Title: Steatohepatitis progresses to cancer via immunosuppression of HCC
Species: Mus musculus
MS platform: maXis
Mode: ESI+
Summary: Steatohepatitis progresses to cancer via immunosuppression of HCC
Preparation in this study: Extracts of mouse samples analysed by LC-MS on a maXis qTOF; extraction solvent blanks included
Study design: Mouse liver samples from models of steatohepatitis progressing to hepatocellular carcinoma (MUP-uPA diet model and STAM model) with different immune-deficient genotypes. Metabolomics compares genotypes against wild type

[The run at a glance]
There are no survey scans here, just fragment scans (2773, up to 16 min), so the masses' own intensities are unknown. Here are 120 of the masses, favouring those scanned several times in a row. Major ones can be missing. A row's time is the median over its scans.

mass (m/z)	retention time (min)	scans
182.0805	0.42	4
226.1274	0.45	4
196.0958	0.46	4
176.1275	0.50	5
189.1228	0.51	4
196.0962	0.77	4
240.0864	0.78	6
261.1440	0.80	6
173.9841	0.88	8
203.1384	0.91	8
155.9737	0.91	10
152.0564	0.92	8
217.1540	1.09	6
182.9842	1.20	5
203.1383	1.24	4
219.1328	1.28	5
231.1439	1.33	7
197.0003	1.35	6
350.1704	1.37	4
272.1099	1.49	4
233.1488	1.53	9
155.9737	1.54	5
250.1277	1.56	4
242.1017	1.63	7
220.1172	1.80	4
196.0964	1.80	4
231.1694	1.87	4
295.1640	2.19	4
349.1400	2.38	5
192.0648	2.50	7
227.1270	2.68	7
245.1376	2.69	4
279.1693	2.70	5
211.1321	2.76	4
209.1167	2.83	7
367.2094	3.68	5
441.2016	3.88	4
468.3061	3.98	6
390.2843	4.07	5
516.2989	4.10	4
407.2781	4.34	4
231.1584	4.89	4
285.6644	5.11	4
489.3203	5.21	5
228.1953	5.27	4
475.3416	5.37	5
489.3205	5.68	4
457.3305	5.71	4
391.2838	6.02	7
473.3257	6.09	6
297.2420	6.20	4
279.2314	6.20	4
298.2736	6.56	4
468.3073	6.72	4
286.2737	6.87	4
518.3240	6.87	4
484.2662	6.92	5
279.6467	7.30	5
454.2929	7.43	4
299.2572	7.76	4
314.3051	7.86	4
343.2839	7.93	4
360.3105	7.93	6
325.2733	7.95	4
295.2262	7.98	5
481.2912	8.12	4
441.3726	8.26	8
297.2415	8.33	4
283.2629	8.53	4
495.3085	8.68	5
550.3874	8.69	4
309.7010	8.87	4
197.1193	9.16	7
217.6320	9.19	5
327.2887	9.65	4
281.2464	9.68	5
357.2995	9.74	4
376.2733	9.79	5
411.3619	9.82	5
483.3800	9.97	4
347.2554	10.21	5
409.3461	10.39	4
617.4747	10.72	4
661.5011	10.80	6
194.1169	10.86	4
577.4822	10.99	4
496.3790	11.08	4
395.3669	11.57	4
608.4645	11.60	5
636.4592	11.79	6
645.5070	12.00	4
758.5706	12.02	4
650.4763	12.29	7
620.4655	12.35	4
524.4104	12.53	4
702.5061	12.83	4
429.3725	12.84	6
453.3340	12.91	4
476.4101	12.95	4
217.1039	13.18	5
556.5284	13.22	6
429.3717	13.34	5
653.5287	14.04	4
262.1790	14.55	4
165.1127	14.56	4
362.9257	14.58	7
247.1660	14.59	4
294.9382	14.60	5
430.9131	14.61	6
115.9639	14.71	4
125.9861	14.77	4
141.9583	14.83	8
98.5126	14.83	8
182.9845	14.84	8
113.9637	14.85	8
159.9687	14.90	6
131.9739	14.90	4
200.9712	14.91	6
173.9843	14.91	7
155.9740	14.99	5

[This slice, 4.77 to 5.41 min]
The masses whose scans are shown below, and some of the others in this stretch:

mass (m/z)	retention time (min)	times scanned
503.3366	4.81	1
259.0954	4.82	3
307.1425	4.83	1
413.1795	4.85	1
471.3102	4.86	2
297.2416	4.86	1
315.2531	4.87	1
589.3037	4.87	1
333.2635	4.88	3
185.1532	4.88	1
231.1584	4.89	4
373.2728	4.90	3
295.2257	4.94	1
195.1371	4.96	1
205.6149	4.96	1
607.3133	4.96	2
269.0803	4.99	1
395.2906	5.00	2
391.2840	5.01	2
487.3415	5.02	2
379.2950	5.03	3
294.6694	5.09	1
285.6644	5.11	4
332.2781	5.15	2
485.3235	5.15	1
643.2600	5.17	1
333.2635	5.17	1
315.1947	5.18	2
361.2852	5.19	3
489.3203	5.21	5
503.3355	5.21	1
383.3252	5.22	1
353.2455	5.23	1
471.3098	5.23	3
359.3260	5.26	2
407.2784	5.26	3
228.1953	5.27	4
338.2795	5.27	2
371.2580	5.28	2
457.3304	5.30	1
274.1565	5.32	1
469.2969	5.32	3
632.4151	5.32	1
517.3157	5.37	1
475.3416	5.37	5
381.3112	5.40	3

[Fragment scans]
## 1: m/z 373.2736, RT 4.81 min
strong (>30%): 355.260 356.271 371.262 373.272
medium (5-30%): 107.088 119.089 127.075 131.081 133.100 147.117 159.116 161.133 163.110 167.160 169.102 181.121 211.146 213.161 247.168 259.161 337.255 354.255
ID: Ion formula C24H37O3+; adduct and structure open. Confidence 0.99.
Fragment ions:
127.075 C7H11O2+
147.117 C11H15+
159.116 C12H15+
161.133 C12H17+
169.102 C13H13+
181.121 C11H17O2+ (C13H20O lost)
247.168 C16H23O2+ (C8H14O lost)
354.255 C24H34O2+•
355.260 C24H35O2+ (H2O lost)
356.271 C24H36O2+•
373.272 precursor

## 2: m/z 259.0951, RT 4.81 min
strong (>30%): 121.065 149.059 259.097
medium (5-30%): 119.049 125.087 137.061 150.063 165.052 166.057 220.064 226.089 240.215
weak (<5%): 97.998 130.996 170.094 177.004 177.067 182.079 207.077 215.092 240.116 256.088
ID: C15H15O4+; most likely C15H14O4 as [M+H]+. No structure assigned. A better scan would help confirm this. Confidence 0.73.
Fragment ions:
119.049 C8H7O+ (C7H8O3 lost)
121.065 C8H9O+ (C7H6O3 lost)
149.059 C9H9O2+ (C6H6O2 lost)
259.097 precursor

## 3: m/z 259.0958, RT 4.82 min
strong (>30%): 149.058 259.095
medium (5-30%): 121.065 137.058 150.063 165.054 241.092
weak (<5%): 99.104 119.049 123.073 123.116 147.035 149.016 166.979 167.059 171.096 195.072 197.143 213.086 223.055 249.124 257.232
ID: Ion formula C15H15O4+; adduct and structure open. A better scan would help confirm this.

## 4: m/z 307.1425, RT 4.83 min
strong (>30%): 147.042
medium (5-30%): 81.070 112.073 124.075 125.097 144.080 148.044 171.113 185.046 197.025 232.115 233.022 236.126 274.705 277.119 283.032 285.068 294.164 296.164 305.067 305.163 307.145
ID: Ion formula probably C19H19N2O2+. Much of the strong signal is not assigned to this ion.

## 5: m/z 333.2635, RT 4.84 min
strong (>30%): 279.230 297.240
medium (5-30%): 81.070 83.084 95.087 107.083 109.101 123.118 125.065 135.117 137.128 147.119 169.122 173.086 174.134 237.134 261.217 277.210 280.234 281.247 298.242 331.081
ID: Ion formula C18H37O5+; adduct and structure open. A better scan would help confirm this. Confidence 0.96.
Candidates for C18H36O5 [M+H]+, with the chance of each:
Isophloionolic acid, O=C(O)CCCCCCCC(O)C(O)CCCCCCCCO (11%)
9,10,12-trihydroxyoctadecanoic acid, CCCCCCC(O)CC(O)C(O)CCCCCCCC(=O)O (4%)
9,10,13-trihydroxystearic acid, CCCCCC(O)CCC(O)C(O)CCCCCCCC(=O)O (3%)
not listed (82%)
Fragment ions:
81.070 C6H9+
109.101 C8H13+
135.117 C10H15+
169.122 C10H17O2+
279.230 C18H31O2+ (3 H2O lost)
297.240 C18H33O3+ (2 H2O lost)

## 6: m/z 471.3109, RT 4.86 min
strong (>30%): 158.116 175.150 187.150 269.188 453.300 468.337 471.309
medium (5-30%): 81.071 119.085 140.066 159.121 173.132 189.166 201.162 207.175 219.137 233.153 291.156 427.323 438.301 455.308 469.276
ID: Ion formula probably C29H43O5+.

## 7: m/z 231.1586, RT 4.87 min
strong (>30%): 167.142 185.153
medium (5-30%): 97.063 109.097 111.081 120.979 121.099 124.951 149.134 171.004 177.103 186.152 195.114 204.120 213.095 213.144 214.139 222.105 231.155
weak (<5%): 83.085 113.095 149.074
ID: C12H23O4+; most likely C12H22O4 as [M+H]+. No structure assigned. Confidence 0.93.
Fragment ions:
83.085 C6H11+ (C6H12O4 lost)
111.081 C7H11O+ (C5H12O3 lost)
113.095 C7H13O+ (C5H10O3 lost)
167.142 C11H19O+ (CH2O2 + H2O lost)
185.153 C11H21O2+ (CH2O2 lost)

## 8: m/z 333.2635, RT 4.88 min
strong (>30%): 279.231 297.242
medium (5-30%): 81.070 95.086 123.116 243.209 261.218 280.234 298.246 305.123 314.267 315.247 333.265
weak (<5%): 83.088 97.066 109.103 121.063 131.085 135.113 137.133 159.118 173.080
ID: C18H37O5+; most likely C18H36O5 as [M+H]+. No structure assigned. Confidence 0.97.
Fragment ions:
81.070 C6H9+
95.086 C7H11+
123.116 C9H15+
131.085 C10H11+
243.209 C18H27+
279.231 C18H31O2+ (3 H2O lost)
297.242 C18H33O3+ (2 H2O lost)
333.265 precursor

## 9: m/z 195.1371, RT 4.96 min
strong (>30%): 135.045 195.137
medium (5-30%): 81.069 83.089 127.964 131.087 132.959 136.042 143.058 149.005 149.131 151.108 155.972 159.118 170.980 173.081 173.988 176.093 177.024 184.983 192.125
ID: Ion formula probably C12H19O2+.

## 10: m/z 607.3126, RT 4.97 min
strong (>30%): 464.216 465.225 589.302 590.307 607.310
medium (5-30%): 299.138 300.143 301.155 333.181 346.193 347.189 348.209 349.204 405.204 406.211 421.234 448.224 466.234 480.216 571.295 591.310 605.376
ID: C33H43N4O7+; most likely C33H42N4O7 as [M+H]+. No structure assigned. Confidence 0.93.
Fragment ions:
299.138 C17H19N2O3+
301.155 C17H21N2O3+
333.181 C18H25N2O4+
405.204 C26H29O4+
406.211 C24H28N3O3+
464.216 C26H30N3O5+ (C7H13NO2 lost)
465.225 C28H33O6+ (C5H10N4O lost)
480.216 C31H30NO4+
589.302 C33H41N4O6+ (H2O lost)
607.310 precursor

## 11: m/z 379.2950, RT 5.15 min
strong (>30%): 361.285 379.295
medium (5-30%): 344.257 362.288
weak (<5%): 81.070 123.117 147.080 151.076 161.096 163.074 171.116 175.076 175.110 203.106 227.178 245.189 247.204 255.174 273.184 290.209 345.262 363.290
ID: C22H39N2O3+; most likely C22H38N2O3 as [M+H]+. No structure assigned. Confidence 0.80.
Fragment ions:
147.080 C10H11O+
163.074 C10H11O2+
175.076 C11H11O2+
245.189 C17H25O+ (C5H14N2O2 lost)
290.209 C18H28NO2+ (C4H11NO lost)
344.257 C22H34NO2+ (H2O + NH3 lost)
361.285 C22H37N2O2+ (H2O lost)
379.295 precursor

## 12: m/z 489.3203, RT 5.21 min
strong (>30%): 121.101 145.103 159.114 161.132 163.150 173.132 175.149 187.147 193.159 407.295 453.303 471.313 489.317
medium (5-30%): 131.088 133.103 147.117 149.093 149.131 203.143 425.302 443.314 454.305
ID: Ion formula C29H45O6+; adduct and structure open. Confidence 0.99.
Candidates for C29H44O6 [M+H]+, with the chance of each:
CC1(C)CCC2(C(=O)O)CCC3=C(CCC4C3(C)CCC3C4(C)CC(O)C(O)C3(C)C(=O)O)C2C1 (42%)
CC1CCC2(C(=O)O)CCC3(C)C(=CC(=O)C4C5(C)CC(O)C(O)C(C)(CO)C5CCC43C)C2C1 (in silico) (6%)
not listed (52%)
Fragment ions:
121.101 C9H13+
147.117 C11H15+
149.131 C11H17+
161.132 C12H17+
173.132 C13H17+
175.149 C13H19+
187.147 C14H19+
193.159 C13H21O+
203.143 C14H19O+
407.295 C28H39O2+
425.302 C28H41O3+ (CH2O2 + H2O lost)
443.314 C28H43O4+ (CH2O2 lost)
471.313 C29H43O5+ (H2O lost)
489.317 precursor

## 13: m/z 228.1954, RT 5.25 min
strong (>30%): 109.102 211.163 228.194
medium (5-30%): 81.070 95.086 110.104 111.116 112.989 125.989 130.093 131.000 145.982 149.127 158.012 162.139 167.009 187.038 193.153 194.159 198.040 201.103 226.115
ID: Ion formula C13H26NO2+; adduct and structure open.

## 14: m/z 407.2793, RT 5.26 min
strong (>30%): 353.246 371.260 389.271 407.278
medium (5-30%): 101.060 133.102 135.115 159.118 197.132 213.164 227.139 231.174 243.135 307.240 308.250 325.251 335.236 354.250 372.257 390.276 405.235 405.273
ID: Tentatively 3-alpha-7-beta-12-keto, CC(CCC(=O)O)C1CCC2C3C(O)CC4CC(O)CCC4(C)C3CC(=O)C12C (C24H38O5, [M+H]+). Confidence 0.55.
Candidates for C24H38O5 [M+H]+, with the chance of each:
3-alpha-7-beta-12-keto, CC(CCC(=O)O)C1CCC2C3C(O)CC4CC(O)CCC4(C)C3CC(=O)C12C (55%)
3alpha,12beta-Dihydroxy-11-oxo-5beta-cholan-24-oic Acid, CC(CCC(=O)O)C1CCC2C3CCC4CC(O)CCC4(C)C3C(=O)C(O)C12C (5%)
CC(CCC(=O)O)C1CC(=O)C2C3CCC4CC(O)CCC4(C)C3CC(O)C12C (4%)
not listed (36%)
Fragment ions:
101.060 C5H9O2+
197.132 C15H17+
213.164 C16H21+ (C8H18O5 lost)
231.174 C16H23O+ (C8H16O4 lost)
307.240 C23H31+
325.251 C23H33O+
335.236 C24H31O+
353.246 C24H33O2+ (3 H2O lost)
371.260 C24H35O3+ (2 H2O lost)
407.278 precursor

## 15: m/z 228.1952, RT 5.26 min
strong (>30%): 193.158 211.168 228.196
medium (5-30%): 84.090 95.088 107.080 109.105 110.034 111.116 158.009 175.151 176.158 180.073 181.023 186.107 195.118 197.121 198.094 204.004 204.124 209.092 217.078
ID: Ion formula C13H26NO2+; adduct and structure open.

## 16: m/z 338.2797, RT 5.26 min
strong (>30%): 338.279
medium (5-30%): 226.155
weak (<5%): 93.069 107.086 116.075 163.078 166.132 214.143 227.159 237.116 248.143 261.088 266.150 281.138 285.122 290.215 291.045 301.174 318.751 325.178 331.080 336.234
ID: Ion formula probably C19H36N3O2+. Confidence 0.58.
Fragment ions:
93.069 C7H9+
107.086 C8H11+
226.155 C11H20N3O2+ (C8H16 lost)
338.279 precursor

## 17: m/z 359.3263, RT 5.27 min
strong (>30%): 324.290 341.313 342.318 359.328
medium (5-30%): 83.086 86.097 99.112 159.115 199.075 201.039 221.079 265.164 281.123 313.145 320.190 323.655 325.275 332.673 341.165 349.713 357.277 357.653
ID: Ion formula probably C20H43N2O3+. A better scan would help confirm this. Much of the strong signal is not assigned to this ion.

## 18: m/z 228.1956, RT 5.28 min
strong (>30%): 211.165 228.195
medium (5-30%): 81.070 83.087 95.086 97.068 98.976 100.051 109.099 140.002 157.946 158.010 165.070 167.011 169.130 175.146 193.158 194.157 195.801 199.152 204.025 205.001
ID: Ion formula C13H26NO2+; adduct and structure open.

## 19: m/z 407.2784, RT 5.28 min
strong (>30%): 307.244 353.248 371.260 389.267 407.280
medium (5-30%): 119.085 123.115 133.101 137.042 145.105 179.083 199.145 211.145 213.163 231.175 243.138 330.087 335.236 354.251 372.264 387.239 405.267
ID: Tentatively 3-alpha-7-beta-12-keto, CC(CCC(=O)O)C1CCC2C3C(O)CC4CC(O)CCC4(C)C3CC(=O)C12C (C24H38O5, [M+H]+). Confidence 0.53. Likely class: Steroids and steroid derivatives.
Candidates for C24H38O5 [M+H]+, with the chance of each:
3-alpha-7-beta-12-keto, CC(CCC(=O)O)C1CCC2C3C(O)CC4CC(O)CCC4(C)C3CC(=O)C12C (53%)
3alpha,12beta-Dihydroxy-11-oxo-5beta-cholan-24-oic Acid, CC(CCC(=O)O)C1CCC2C3CCC4CC(O)CCC4(C)C3C(=O)C(O)C12C (5%)
CC(CCC(=O)O)C1CC(=O)C2C3CCC4CC(O)CCC4(C)C3CC(O)C12C (4%)
not listed (38%)
Fragment ions:
119.085 C9H11+
133.101 C10H13+
213.163 C16H21+ (C8H18O5 lost)
231.175 C16H23O+ (C8H16O4 lost)
307.244 C23H31+
335.236 C24H31O+
353.248 C24H33O2+ (3 H2O lost)
371.260 C24H35O3+ (2 H2O lost)
389.267 C24H37O4+ (H2O lost)
407.280 precursor

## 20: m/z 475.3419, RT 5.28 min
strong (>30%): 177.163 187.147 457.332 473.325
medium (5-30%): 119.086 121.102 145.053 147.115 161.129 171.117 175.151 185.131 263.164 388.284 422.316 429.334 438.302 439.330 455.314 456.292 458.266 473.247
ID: Ion formula C29H47O5+; adduct and structure open. Confidence 0.97.
Fragment ions:
119.086 C9H11+
121.102 C9H13+
171.117 C13H15+
177.163 C13H21+
185.131 C14H17+
187.147 C14H19+
263.164 C16H23O3+
422.316 C29H42O2+•
429.334 C28H45O3+ (CH2O2 lost)
457.332 C29H45O4+ (H2O lost)

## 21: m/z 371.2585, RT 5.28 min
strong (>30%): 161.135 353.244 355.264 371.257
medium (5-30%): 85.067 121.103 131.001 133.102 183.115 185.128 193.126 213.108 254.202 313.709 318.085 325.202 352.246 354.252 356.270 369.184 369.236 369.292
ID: Ion formula probably C24H35O3+. May be an in-source fragment.

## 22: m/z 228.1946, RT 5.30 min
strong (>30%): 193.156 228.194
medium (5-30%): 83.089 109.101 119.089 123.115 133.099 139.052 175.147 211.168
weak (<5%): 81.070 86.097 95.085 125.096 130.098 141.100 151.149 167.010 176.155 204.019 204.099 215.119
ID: Ion formula C13H26NO2+; adduct and structure open.

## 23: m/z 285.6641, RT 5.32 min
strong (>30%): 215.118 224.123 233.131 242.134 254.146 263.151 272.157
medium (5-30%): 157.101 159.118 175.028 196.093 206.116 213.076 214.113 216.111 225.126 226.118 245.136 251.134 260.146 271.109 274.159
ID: Unknown.

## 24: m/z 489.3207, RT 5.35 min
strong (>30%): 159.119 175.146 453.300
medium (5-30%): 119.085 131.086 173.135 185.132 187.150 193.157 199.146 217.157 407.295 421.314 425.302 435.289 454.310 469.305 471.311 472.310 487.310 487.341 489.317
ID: Ion formula C29H45O6+; adduct and structure open. Confidence 0.99.
Fragment ions:
119.085 C9H11+
131.086 C10H11+
185.132 C14H17+
193.157 C13H21O+
217.157 C15H21O+
407.295 C28H39O2+
425.302 C28H41O3+ (CH2O2 + H2O lost)
435.289 C29H39O3+ (3 H2O lost)
453.300 C29H41O4+ (2 H2O lost)
454.310 C29H42O4+•
471.311 C29H43O5+ (H2O lost)
489.317 precursor

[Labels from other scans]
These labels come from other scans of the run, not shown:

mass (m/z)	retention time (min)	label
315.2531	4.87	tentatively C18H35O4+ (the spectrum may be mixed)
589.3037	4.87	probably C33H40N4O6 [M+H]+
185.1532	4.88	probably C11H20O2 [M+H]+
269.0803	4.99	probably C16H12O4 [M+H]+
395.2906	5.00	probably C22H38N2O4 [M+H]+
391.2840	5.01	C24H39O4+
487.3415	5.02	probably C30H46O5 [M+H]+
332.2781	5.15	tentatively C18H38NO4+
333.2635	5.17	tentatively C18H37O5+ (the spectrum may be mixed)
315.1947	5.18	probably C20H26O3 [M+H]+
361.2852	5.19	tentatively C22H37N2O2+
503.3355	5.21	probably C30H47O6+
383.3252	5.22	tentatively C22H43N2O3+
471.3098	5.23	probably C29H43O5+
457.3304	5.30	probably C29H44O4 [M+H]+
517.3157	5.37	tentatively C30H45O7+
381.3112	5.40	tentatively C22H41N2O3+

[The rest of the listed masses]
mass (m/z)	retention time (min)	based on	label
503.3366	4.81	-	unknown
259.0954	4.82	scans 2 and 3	probably C15H14O4 [M+H]+
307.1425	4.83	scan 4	tentatively C19H19N2O2+ (the spectrum may be mixed)
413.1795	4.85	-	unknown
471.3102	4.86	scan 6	tentatively C29H43O5+
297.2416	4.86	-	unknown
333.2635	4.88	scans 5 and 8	probably C18H36O5 [M+H]+
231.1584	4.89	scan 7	probably C12H22O4 [M+H]+
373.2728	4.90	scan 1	C24H37O3+
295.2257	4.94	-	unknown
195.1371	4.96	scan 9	tentatively C12H19O2+
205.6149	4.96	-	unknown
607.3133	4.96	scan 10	probably C33H42N4O7 [M+H]+
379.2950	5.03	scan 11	probably C22H38N2O3 [M+H]+
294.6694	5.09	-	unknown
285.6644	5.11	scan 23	unknown
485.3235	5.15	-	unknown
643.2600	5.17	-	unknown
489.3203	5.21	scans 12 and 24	C29H45O6+
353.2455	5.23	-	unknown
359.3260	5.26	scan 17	tentatively C20H43N2O3+ (the spectrum may be mixed)
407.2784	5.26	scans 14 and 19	tentatively 3-alpha-7-beta-12-keto, C24H38O5 [M+H]+
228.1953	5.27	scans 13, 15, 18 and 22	probably C13H26NO2+
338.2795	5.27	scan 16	tentatively C19H36N3O2+
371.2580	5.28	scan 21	tentatively C24H35O3+
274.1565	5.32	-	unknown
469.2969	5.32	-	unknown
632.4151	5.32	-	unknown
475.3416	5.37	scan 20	C29H47O5+